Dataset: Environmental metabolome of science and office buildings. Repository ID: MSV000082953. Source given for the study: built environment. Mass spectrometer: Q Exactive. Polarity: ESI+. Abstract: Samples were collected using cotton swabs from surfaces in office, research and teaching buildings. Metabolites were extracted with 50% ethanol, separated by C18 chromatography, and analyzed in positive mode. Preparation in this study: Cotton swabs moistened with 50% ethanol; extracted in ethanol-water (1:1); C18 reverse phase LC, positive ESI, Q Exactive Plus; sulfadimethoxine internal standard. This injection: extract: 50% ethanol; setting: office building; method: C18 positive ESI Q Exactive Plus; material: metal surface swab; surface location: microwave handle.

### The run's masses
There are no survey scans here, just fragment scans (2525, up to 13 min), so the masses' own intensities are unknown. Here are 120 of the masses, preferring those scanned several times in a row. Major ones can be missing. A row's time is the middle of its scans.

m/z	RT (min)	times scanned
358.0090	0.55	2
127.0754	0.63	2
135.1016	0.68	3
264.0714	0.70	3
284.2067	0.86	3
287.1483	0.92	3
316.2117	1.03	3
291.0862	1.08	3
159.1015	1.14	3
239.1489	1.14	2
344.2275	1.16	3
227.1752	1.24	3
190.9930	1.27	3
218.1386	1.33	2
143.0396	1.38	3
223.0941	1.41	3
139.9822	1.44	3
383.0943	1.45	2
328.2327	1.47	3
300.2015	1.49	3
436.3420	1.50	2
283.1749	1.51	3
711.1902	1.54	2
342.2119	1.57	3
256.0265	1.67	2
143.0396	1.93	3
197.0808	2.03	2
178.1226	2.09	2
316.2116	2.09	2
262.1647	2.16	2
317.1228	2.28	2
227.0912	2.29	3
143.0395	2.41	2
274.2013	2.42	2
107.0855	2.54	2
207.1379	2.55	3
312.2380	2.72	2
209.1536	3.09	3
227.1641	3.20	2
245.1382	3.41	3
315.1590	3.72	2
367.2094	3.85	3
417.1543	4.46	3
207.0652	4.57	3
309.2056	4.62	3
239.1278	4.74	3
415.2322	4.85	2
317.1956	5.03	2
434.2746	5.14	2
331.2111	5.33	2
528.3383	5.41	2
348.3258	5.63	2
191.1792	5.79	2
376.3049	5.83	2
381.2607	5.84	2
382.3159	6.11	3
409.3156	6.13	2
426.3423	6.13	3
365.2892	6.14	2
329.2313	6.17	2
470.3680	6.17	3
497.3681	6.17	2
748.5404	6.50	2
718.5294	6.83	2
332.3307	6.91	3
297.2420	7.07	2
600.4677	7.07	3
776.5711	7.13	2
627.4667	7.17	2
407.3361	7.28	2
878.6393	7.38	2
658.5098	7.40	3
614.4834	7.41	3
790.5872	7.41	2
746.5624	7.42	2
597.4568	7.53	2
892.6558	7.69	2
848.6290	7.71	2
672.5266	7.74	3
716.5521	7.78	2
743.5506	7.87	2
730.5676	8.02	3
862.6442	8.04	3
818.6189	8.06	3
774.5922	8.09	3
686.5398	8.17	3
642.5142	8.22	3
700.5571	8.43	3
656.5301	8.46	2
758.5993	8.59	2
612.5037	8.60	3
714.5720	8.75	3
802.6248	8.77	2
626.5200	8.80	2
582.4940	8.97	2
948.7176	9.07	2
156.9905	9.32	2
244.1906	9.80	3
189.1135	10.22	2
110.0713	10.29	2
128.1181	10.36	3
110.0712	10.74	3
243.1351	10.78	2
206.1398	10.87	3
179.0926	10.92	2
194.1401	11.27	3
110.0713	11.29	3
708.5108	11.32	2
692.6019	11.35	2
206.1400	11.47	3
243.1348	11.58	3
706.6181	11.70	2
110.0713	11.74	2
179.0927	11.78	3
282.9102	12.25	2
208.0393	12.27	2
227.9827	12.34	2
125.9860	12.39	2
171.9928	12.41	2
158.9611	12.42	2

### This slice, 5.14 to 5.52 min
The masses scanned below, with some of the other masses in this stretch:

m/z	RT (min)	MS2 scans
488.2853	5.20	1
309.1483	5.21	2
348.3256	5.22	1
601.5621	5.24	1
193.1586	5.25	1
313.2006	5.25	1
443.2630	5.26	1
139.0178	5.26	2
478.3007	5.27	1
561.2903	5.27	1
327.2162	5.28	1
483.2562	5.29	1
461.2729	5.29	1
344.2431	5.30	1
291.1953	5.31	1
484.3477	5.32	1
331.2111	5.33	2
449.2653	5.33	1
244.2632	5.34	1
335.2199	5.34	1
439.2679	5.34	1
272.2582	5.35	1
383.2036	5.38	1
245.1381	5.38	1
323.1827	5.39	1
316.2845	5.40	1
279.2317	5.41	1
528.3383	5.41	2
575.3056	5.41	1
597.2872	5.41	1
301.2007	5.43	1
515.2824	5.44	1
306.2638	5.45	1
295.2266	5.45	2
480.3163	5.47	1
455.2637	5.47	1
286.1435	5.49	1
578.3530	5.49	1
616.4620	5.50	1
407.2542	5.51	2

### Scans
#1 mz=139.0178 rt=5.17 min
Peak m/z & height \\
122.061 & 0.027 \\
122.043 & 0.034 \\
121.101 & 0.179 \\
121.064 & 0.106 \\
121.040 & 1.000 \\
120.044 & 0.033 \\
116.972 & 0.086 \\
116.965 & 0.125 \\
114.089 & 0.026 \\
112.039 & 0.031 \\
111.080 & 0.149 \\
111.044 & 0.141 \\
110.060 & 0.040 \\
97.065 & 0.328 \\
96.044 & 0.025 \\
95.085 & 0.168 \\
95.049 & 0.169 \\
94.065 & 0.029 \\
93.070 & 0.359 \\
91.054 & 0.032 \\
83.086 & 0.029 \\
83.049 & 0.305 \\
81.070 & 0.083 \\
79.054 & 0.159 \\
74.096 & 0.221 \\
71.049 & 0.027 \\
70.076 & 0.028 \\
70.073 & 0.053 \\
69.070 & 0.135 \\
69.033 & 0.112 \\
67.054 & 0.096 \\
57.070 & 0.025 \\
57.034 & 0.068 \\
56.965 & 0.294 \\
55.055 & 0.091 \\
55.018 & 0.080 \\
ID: Fragments with one fitting formula: 57.034 C3H5O+, 55.055 C4H7+.

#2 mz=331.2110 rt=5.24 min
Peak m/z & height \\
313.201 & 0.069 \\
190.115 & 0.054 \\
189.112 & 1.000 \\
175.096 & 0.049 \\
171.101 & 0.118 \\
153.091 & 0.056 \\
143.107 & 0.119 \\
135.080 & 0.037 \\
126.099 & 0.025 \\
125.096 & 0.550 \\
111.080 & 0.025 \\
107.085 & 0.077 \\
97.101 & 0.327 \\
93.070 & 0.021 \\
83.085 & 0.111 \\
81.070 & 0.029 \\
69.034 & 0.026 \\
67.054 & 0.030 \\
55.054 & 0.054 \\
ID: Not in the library, but it fragments like MG 9:1;O2 offset by +68.0626 = +C5H8. That gives C17H30O6 ([M+H]+). The formula is firmer than the structure.
Fragment ions: 313.201: C17H29O5+ | 189.112: C9H17O4+ | 171.101: C9H15O3+ | 153.091: C9H13O2+ | 143.107: C8H15O2+ | 135.080: C9H11O+ | 125.096: C8H13O+ | 111.080: C7H11O+ | 107.085: C8H11+ | 97.101: C7H13+ | 93.070: C7H9+ | 83.085: C6H11+ | 81.070: C6H9+ | 69.034: C4H5O+ | 67.054: C5H7+ | 55.054: C4H7+

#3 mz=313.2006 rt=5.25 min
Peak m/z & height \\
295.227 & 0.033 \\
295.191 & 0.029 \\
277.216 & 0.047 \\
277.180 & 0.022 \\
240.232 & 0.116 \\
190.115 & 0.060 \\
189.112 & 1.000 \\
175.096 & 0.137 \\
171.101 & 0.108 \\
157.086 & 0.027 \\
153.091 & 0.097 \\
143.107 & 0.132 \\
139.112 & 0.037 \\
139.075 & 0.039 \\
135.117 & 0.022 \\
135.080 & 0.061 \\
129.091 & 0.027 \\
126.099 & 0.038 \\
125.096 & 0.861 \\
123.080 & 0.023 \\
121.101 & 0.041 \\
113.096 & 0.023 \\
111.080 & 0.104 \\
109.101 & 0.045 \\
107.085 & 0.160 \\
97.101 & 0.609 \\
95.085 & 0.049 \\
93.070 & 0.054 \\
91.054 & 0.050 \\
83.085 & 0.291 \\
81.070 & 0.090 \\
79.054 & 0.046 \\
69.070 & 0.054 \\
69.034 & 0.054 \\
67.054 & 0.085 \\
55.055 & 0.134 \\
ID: Comes out with scan 2, and together they fit one molecule, C17H30O6, as [M+H]+ there and [M+H-H2O]+ here. So this ion is probably C17H29O5+.
Fragment ions: 189.112: C9H17O4+ | 175.096: C8H15O4+ | 171.101: C9H15O3+ | 153.091: C9H13O2+ | 143.107: C8H15O2+ | 135.080: C9H11O+ | 125.096: C8H13O+ | 121.101: C9H13+ | 111.080: C7H11O+ | 109.101: C8H13+ | 107.085: C8H11+ | 97.101: C7H13+ | 95.085: C7H11+ | 93.070: C7H9+ | 91.054: C7H7+ | 83.085: C6H11+ | 81.070: C6H9+ | 79.054: C6H7+ | 69.070: C5H9+ | 69.034: C4H5O+ | 67.054: C5H7+ | 55.055: C4H7+

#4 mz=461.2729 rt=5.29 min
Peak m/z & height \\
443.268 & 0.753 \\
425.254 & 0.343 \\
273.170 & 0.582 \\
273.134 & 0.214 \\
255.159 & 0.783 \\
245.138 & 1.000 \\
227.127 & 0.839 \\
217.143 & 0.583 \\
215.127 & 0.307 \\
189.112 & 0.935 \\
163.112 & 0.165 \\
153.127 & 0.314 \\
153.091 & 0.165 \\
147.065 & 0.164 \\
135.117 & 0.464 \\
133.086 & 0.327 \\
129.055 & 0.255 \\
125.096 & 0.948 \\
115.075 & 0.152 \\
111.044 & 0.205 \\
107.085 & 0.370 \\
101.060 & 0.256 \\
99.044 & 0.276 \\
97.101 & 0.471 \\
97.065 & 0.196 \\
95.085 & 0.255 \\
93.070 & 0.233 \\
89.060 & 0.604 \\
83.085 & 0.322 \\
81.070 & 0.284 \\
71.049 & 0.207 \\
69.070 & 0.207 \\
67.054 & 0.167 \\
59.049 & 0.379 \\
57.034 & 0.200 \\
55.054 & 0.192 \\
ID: Best ion formula, uncertain: C23H41O9+.
Fragment ions: 425.254: C23H37O7+ | 273.170: C14H25O5+ | 273.134: C13H21O6+ | 255.159: C14H23O4+ | 245.138: C12H21O5+ | 227.127: C12H19O4+ | 217.143: C11H21O4+ | 215.127: C11H19O4+ | 189.112: C9H17O4+ | 163.112: C11H15O+ | 153.127: C10H17O+ | 153.091: C9H13O2+ | 147.065: C6H11O4+ | 135.117: C10H15+ | 133.086: C6H13O3+ | 129.055: C6H9O3+ | 125.096: C8H13O+ | 115.075: C6H11O2+ | 111.044: C6H7O2+ | 107.085: C8H11+ | 101.060: C5H9O2+ | 99.044: C5H7O2+ | 97.101: C7H13+ | 97.065: C6H9O+ | 95.085: C7H11+ | 93.070: C7H9+ | 89.060: C4H9O2+ | 83.085: C6H11+ | 81.070: C6H9+ | 71.049: C4H7O+ | 69.070: C5H9+ | 67.054: C5H7+ | 59.049: C3H7O+ | 57.034: C3H5O+ | 55.054: C4H7+

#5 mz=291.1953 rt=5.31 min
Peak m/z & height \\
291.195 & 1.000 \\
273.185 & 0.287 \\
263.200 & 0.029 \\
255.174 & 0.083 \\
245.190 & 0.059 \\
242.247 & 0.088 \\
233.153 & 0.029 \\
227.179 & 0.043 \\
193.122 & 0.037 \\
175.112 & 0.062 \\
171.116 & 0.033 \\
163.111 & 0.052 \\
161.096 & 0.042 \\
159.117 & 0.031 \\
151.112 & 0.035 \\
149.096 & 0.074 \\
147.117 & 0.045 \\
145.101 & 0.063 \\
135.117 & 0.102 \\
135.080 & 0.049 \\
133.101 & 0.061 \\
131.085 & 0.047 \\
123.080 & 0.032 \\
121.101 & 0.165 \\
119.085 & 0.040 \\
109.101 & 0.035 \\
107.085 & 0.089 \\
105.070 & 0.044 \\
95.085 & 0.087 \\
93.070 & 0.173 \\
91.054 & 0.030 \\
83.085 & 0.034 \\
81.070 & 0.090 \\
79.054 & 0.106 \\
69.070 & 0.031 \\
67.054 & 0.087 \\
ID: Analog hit: FA 18:2;O3 | [M+H-2H2O]+ | delta -2.0157 | -H2. Ion formula C18H27O3+. The link is tentative.
Fragment ions: 291.195: C18H27O3+ precursor | 273.185: C18H25O2+ | 255.174: C18H23O+ | 245.190: C17H25O+ | 227.179: C17H23+ | 171.116: C13H15+ | 163.111: C11H15O+ | 161.096: C11H13O+ | 159.117: C12H15+ | 151.112: C10H15O+ | 149.096: C10H13O+ | 147.117: C11H15+ | 145.101: C11H13+ | 135.117: C10H15+ | 135.080: C9H11O+ | 133.101: C10H13+ | 131.085: C10H11+ | 123.080: C8H11O+ | 121.101: C9H13+ | 119.085: C9H11+ | 109.101: C8H13+ | 107.085: C8H11+ | 105.070: C8H9+ | 95.085: C7H11+ | 93.070: C7H9+ | 91.054: C7H7+ | 83.085: C6H11+ | 81.070: C6H9+ | 79.054: C6H7+ | 69.070: C5H9+ | 67.054: C5H7+

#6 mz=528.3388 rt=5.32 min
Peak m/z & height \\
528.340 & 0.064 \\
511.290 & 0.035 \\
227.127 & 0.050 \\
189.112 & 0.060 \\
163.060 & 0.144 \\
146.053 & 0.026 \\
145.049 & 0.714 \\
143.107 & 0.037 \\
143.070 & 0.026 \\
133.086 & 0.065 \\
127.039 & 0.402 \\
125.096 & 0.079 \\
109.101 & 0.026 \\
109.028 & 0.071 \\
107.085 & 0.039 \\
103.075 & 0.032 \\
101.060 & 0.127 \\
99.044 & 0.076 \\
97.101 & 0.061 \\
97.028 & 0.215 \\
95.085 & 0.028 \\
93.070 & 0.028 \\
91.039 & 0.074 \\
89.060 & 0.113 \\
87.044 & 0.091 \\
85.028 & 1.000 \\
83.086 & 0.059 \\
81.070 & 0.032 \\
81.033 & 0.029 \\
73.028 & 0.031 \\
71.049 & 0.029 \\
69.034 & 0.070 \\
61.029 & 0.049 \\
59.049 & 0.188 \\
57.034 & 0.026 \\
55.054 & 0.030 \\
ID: Likely formula C24H46O11 ([M+NH4]+, ion C24H50NO11+). (p = 0.96).
Fragment ions: 528.340: C24H50NO11+ precursor | 227.127: C12H19O4+ | 189.112: C9H17O4+ | 163.060: C6H11O5+ | 145.049: C6H9O4+ | 133.086: C6H13O3+ | 127.039: C6H7O3+ | 125.096: C8H13O+ | 109.028: C6H5O2+ | 101.060: C5H9O2+ | 99.044: C5H7O2+ | 97.101: C7H13+ | 97.028: C5H5O2+ | 91.039: C3H7O3+ | 89.060: C4H9O2+ | 87.044: C4H7O2+ | 85.028: C4H5O2+ | 83.086: C6H11+ | 69.034: C4H5O+ | 61.029: C2H5O2+ | 59.049: C3H7O+
Ranked candidates for C24H46O11 [M+NH4]+: CCCCCCCCCCCCOC1OC(COC2OC(CO)C(O)C(O)C2O)C(O)C(O)C1O 0.06 | CCCCCCCCCCCCOC1OC(CO)C(OC2OC(CO)C(O)C(O)C2O)C(O)C1O 0.04 | none of these 0.90

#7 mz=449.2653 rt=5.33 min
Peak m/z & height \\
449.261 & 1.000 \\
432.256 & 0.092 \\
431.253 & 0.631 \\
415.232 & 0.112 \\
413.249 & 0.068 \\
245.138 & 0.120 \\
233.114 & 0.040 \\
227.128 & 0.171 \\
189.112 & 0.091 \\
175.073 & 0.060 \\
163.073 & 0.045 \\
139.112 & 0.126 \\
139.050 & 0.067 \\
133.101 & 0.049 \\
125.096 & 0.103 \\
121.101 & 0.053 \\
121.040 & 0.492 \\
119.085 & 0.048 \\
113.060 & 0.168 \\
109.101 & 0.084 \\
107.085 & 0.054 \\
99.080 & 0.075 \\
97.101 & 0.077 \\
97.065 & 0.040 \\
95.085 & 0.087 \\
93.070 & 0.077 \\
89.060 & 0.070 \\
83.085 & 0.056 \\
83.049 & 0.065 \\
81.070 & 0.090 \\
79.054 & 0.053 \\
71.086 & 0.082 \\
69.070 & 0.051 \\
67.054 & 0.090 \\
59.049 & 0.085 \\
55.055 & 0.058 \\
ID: Fragments with one fitting formula: 139.112 C9H15O+, 139.050 C6H7N2O2+, 133.101 C10H13+, 125.096 C8H13O+, 121.101 C9H13+, 119.085 C9H11+, 113.060 C6H9O2+, 109.101 C8H13+, 107.085 C8H11+, 99.080 C6H11O+, 97.101 C7H13+, 97.065 C6H9O+, 95.085 C7H11+, 93.070 C7H9+, 89.060 C4H9O2+, 83.085 C6H11+, 83.049 C5H7O+, 81.070 C6H9+, 79.054 C6H7+, 71.086 C5H11+, 69.070 C5H9+, 67.054 C5H7+, 59.049 C3H7O+, 55.055 C4H7+. Tentative formulas, best first: C24H37N2O6+, score 0.43.

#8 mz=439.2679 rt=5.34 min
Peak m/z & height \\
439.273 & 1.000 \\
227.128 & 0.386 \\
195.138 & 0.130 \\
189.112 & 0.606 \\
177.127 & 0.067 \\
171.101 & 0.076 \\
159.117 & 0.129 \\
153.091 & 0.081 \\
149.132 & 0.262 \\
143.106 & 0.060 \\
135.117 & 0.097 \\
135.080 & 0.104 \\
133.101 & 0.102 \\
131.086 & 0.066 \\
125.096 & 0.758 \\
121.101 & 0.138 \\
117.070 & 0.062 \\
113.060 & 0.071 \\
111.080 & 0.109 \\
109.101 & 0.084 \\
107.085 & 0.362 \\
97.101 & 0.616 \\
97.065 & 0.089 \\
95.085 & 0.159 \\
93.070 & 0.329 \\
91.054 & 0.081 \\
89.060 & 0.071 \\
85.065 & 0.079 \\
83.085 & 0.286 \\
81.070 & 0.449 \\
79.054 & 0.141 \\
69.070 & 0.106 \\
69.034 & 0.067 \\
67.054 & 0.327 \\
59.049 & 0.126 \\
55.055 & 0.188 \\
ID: Fragments with one fitting formula: 171.101 C9H15O3+, 159.117 C12H15+, 149.132 C11H17+, 143.106 C8H15O2+, 135.117 C10H15+, 135.080 C9H11O+, 133.101 C10H13+, 131.086 C10H11+, 125.096 C8H13O+, 121.101 C9H13+, 117.070 C9H9+, 113.060 C6H9O2+, 111.080 C7H11O+, 109.101 C8H13+, 107.085 C8H11+, 97.101 C7H13+, 97.065 C6H9O+, 95.085 C7H11+, 93.070 C7H9+, 91.054 C7H7+, 89.060 C4H9O2+, 85.065 C5H9O+, 83.085 C6H11+, 81.070 C6H9+, 79.054 C6H7+, 69.070 C5H9+, 69.034 C4H5O+, 67.054 C5H7+, 59.049 C3H7O+, 55.055 C4H7+. Tentative formulas, best first: C24H39O7+, score 0.46.

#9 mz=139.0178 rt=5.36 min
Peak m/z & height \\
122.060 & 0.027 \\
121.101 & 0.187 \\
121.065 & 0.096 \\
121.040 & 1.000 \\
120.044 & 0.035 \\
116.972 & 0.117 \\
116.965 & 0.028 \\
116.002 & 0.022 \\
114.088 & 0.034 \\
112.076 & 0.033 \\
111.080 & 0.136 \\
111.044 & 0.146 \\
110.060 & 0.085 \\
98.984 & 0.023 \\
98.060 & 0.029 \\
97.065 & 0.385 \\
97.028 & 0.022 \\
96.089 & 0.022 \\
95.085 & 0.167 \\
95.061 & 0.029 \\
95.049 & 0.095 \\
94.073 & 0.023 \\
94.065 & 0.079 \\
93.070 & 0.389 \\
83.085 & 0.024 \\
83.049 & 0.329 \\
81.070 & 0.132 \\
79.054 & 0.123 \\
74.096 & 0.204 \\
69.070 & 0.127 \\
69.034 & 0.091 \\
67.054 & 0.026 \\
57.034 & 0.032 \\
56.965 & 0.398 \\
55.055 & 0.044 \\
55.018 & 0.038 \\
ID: Not annotated.

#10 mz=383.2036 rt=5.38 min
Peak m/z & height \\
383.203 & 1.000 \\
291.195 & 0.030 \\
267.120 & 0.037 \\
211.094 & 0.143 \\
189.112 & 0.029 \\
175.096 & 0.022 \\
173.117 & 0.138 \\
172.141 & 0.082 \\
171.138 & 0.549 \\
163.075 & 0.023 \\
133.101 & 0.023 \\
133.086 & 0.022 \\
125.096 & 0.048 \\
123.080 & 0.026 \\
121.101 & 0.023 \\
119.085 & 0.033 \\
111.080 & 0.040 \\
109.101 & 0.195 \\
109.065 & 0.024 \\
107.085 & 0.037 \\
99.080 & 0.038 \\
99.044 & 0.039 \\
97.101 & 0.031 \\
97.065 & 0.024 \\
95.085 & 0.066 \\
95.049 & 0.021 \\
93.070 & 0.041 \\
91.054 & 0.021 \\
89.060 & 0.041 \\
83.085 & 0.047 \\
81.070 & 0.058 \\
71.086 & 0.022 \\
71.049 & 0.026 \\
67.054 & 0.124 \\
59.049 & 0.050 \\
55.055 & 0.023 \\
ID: Ion formula C18H32NaO7+; adduct and structure open. This ion alone may not settle the call. (p = 0.94).
Fragment ions: 383.203: C18H32NaO7+ precursor | 291.195: C18H27O3+ | 267.120: C12H20NaO5+ | 211.094: C9H16NaO4+ | 189.112: C9H17O4+ | 175.096: C8H15O4+ | 173.117: C9H17O3+ | 171.138: C10H19O2+ | 163.075: C10H11O2+ | 133.101: C10H13+ | 125.096: C8H13O+ | 123.080: C8H11O+ | 121.101: C9H13+ | 119.085: C9H11+ | 111.080: C7H11O+ | 109.101: C8H13+ | 109.065: C7H9O+ | 107.085: C8H11+ | 99.080: C6H11O+ | 99.044: C5H7O2+ | 97.101: C7H13+ | 97.065: C6H9O+ | 95.085: C7H11+ | 93.070: C7H9+ | 89.060: C4H9O2+ | 83.085: C6H11+ | 81.070: C6H9+ | 71.049: C4H7O+ | 67.054: C5H7+ | 59.049: C3H7O+ | 55.055: C4H7+

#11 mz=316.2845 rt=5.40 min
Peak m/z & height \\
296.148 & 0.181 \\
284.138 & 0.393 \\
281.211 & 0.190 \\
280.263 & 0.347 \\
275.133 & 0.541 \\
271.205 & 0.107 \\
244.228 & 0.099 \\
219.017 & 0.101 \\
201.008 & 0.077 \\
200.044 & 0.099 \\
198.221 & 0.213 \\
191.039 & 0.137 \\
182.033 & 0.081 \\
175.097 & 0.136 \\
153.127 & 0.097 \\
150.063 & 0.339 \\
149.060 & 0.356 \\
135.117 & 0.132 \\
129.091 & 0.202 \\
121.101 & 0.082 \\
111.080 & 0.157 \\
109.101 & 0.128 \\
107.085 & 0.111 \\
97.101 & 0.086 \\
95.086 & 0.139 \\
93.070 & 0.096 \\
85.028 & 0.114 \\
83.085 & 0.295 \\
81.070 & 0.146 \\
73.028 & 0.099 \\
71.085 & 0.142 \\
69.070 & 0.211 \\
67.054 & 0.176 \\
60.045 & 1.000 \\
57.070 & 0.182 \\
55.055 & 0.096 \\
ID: Best ion formula, uncertain: C18H38NO3+. (p = 0.86).
Fragment ions: 280.263: C18H34NO+ | 244.228: C14H30NO2+ | 198.221: C13H28N+ | 153.127: C10H17O+ | 135.117: C10H15+ | 129.091: C7H13O2+ | 121.101: C9H13+ | 111.080: C7H11O+ | 109.101: C8H13+ | 107.085: C8H11+ | 97.101: C7H13+ | 95.086: C7H11+ | 93.070: C7H9+ | 85.028: C4H5O2+ | 83.085: C6H11+ | 81.070: C6H9+ | 73.028: C3H5O2+ | 71.085: C5H11+ | 69.070: C5H9+ | 67.054: C5H7+ | 60.045: C2H6NO+ | 57.070: C4H9+ | 55.055: C4H7+

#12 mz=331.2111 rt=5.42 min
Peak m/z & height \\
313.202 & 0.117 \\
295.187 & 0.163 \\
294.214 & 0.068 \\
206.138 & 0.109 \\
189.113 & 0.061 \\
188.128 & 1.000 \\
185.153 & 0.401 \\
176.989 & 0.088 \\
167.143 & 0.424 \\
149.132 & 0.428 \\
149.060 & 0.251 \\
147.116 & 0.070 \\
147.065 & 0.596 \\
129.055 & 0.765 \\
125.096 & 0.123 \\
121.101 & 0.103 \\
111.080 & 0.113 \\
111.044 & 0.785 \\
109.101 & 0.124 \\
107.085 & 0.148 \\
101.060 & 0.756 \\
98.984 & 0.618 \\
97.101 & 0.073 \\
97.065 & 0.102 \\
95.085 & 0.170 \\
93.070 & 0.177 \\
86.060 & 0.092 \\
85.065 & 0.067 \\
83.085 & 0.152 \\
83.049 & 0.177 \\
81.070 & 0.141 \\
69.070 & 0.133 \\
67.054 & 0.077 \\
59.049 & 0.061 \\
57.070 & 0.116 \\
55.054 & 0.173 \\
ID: Likely formula C17H30O6 ([M+H]+, ion C17H31O6+). (p = 0.98).
Fragment ions: 313.202: C17H29O5+ | 189.113: C9H17O4+ | 185.153: C11H21O2+ | 167.143: C11H19O+ | 149.132: C11H17+ | 149.060: C9H9O2+ | 147.116: C11H15+ | 147.065: C6H11O4+ | 129.055: C6H9O3+ | 125.096: C8H13O+ | 121.101: C9H13+ | 111.080: C7H11O+ | 111.044: C6H7O2+ | 109.101: C8H13+ | 107.085: C8H11+ | 101.060: C5H9O2+ | 97.101: C7H13+ | 97.065: C6H9O+ | 95.085: C7H11+ | 93.070: C7H9+ | 85.065: C5H9O+ | 83.085: C6H11+ | 83.049: C5H7O+ | 81.070: C6H9+ | 69.070: C5H9+ | 67.054: C5H7+ | 59.049: C3H7O+ | 57.070: C4H9+ | 55.054: C4H7+
Ranked candidates for C17H30O6 [M+H]+: O=C(O)CCCCCCCCCCOC(=O)CCCCC(=O)O (in silico) 0.08 | CCCCCCCCC(CC(=O)O)OC(=O)CCCCC(=O)O (in silico) 0.03 | none of these 0.89

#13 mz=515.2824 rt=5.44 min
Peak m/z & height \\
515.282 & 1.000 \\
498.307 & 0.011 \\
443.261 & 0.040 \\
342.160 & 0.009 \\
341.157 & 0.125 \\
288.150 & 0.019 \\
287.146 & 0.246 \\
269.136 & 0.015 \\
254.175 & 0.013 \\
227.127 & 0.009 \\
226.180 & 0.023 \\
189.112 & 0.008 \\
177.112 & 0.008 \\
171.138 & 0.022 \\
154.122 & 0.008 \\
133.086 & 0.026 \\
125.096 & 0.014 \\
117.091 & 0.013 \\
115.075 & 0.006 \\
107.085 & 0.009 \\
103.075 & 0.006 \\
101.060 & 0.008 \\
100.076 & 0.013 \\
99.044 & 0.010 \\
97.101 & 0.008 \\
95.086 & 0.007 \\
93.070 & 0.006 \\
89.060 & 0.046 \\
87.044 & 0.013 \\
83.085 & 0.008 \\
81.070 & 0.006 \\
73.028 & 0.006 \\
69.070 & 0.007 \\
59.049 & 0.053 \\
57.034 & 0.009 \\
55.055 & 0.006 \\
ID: Best ion formula, uncertain: C24H44NaO10+. This ion alone may not settle the call. (p = 0.60).
Fragment ions: 515.282: C24H44NaO10+ precursor | 443.261: C21H40NaO8+ | 341.157: C15H26NaO7+ | 287.146: C12H24NaO6+ | 269.136: C12H22NaO5+ | 171.138: C10H19O2+ | 133.086: C6H13O3+ | 125.096: C8H13O+ | 117.091: C6H13O2+ | 99.044: C5H7O2+ | 89.060: C4H9O2+ | 87.044: C4H7O2+ | 59.049: C3H7O+

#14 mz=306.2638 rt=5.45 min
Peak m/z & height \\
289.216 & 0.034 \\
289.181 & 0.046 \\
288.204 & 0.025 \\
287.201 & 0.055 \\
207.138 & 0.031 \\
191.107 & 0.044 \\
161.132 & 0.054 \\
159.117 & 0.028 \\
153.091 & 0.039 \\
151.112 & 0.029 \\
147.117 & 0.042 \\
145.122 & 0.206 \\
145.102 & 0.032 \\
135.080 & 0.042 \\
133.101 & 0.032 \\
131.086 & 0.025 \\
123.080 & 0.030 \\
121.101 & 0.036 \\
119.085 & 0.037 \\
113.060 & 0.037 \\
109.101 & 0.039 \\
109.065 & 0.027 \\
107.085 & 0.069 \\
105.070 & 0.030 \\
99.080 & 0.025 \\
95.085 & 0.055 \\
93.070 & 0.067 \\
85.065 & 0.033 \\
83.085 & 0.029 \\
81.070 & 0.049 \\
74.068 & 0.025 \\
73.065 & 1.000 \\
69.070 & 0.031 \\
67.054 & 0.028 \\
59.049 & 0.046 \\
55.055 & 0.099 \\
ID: Ion formula C16H36NO4+; adduct and structure open. (p = 0.94).
Fragment ions: 161.132: C12H17+ | 147.117: C11H15+ | 145.122: C8H17O2+ | 135.080: C9H11O+ | 107.085: C8H11+ | 95.085: C7H11+ | 93.070: C7H9+ | 81.070: C6H9+ | 73.065: C4H9O+ | 59.049: C3H7O+ | 55.055: C4H7+
Ranked candidates for C16H32O4 [M+NH4]+: 1,6,11,16-tetraoxacycloicosane, C1CCOCCCCOCCCCOCCCCOC1 0.34 | none of these 0.66

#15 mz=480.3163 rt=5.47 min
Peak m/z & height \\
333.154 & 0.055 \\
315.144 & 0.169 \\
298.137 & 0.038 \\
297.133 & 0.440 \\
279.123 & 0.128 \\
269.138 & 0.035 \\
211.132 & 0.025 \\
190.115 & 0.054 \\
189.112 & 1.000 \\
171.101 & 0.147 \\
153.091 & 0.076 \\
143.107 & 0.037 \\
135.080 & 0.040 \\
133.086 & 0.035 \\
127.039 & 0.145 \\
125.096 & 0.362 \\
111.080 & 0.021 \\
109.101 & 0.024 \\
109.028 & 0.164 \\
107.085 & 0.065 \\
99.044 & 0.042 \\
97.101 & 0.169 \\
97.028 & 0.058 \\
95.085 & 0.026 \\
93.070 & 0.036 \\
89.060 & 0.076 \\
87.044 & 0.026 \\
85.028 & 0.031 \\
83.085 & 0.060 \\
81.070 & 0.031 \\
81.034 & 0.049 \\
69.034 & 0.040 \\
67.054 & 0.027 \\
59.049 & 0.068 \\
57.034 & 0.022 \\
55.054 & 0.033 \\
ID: Best ion formula, uncertain: C23H46NO9+. The call may need more than this one scan. (p = 0.54).
Fragment ions: 189.112: C9H17O4+ | 171.101: C9H15O3+ | 153.091: C9H13O2+ | 127.039: C6H7O3+ | 125.096: C8H13O+ | 109.028: C6H5O2+ | 107.085: C8H11+ | 99.044: C5H7O2+ | 97.101: C7H13+ | 97.028: C5H5O2+ | 89.060: C4H9O2+ | 83.085: C6H11+ | 81.034: C5H5O+ | 69.034: C4H5O+ | 59.049: C3H7O+

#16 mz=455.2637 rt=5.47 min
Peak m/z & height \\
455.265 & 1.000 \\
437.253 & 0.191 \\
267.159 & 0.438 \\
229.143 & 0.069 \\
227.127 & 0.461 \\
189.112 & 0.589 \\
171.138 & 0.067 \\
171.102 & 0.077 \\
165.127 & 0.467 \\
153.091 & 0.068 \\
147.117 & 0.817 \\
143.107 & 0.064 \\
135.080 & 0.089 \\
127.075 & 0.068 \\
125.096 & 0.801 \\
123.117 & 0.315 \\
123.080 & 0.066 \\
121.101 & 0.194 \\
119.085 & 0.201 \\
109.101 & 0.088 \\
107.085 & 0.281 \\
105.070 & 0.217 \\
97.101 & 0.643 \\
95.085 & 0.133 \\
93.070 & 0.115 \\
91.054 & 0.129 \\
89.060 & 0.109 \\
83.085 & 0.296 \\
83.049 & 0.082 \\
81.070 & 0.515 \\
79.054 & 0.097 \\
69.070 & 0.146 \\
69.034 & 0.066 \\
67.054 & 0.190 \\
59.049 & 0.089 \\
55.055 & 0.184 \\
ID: Ion formula C24H39O8+; adduct and structure open. (p = 0.95).
Fragment ions: 455.265: C24H39O8+ precursor | 437.253: C24H37O7+ | 267.159: C15H23O4+ | 229.143: C12H21O4+ | 227.127: C12H19O4+ | 189.112: C9H17O4+ | 171.138: C10H19O2+ | 171.102: C9H15O3+ | 165.127: C11H17O+ | 153.091: C9H13O2+ | 147.117: C11H15+ | 143.107: C8H15O2+ | 135.080: C9H11O+ | 127.075: C7H11O2+ | 125.096: C8H13O+ | 123.117: C9H15+ | 123.080: C8H11O+ | 121.101: C9H13+ | 119.085: C9H11+ | 109.101: C8H13+ | 107.085: C8H11+ | 105.070: C8H9+ | 97.101: C7H13+ | 95.085: C7H11+ | 93.070: C7H9+ | 91.054: C7H7+ | 89.060: C4H9O2+ | 83.085: C6H11+ | 83.049: C5H7O+ | 81.070: C6H9+ | 79.054: C6H7+ | 69.070: C5H9+ | 69.034: C4H5O+ | 67.054: C5H7+ | 59.049: C3H7O+ | 55.055: C4H7+

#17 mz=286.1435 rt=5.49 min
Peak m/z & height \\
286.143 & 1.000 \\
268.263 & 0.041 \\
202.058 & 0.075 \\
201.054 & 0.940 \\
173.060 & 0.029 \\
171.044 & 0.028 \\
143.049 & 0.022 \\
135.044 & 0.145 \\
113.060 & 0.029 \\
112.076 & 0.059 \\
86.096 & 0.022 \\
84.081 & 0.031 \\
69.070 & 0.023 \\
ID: Piperine, C17H19NO3, [M+H]+, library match (level 2). SMILES O=C(C=CC=Cc1ccc2c(c1)OCO2)N1CCCCC1.
Fragment ions: 286.143: C17H20NO3+ precursor | 201.054: C12H9O3+ (*C(=O)C=CC=Cc1ccc2c(c1)OCO2) | 173.060: C11H9O2+ (*C=CC=Cc1ccc2c(c1)OCO2) | 171.044: C11H7O2+ | 143.049: C10H7O+ | 135.044: C8H7O2+ | 112.076: C6H10NO+ (*C(=O)N1CCCCC1) | 86.096: C5H12N+ (*N1CCCCC1) | 84.081: C5H10N+ tetrahydropyridinium (piperidine type)

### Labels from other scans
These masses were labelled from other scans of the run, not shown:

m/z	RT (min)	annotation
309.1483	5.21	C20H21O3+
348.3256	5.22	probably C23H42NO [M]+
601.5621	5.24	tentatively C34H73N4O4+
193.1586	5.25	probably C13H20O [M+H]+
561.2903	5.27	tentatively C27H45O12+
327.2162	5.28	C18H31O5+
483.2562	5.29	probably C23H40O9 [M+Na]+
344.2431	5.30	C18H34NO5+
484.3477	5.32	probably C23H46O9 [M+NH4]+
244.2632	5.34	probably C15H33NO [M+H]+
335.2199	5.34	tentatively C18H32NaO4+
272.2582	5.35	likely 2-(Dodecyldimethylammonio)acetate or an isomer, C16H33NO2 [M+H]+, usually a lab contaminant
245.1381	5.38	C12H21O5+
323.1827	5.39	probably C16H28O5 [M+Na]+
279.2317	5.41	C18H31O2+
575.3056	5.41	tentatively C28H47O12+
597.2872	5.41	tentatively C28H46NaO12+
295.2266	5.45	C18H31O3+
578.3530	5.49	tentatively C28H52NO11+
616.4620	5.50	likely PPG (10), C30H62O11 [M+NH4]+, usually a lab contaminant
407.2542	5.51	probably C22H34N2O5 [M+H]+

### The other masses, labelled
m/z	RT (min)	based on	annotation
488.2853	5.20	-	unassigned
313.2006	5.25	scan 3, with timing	probably [M+H-H2O]+ of the molecule that gives 331.2111 (C17H30O6)
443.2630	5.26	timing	probably [M+H-H2O]+ of the molecule that gives 483.2562 (C23H40O9)
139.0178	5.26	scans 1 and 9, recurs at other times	unassigned (perhaps background, or a peak's tail)
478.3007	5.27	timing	probably [M+NH4]+ of the molecule that gives 483.2562 (C23H40O9)
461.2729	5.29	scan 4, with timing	probably [M+H]+ of the molecule that gives 483.2562 (C23H40O9)
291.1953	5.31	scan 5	C18H27O3+
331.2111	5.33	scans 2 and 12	probably C17H30O6 [M+H]+
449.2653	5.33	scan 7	unassigned
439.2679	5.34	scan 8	unassigned
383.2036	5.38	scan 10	probably C18H32NaO7+
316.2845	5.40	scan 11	tentatively C18H38NO3+
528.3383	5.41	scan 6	probably C24H46O11 [M+NH4]+
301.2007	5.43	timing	probably [M+H]+ of the molecule that gives 323.1827 (C16H28O5)
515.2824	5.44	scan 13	tentatively C24H44NaO10+
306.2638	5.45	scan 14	C16H36NO4+
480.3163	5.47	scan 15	tentatively C23H46NO9+
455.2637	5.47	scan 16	C24H39O8+
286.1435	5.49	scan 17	putatively Piperine, C17H19NO3 [M+H]+

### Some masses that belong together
- At 5.29 min, 4 masses probably come from one molecule, C23H40O9: 483.2562 [M+Na]+, 461.2729 [M+H]+, 478.3007 [M+NH4]+ and 443.2630 [M+H-H2O]+.
- At 5.33 min, 2 masses probably come from one molecule, C17H30O6: 331.2111 [M+H]+ and 313.2006 [M+H-H2O]+.
- At 5.39 min, 2 masses probably come from one molecule, C16H28O5: 323.1827 [M+Na]+ and 301.2007 [M+H]+.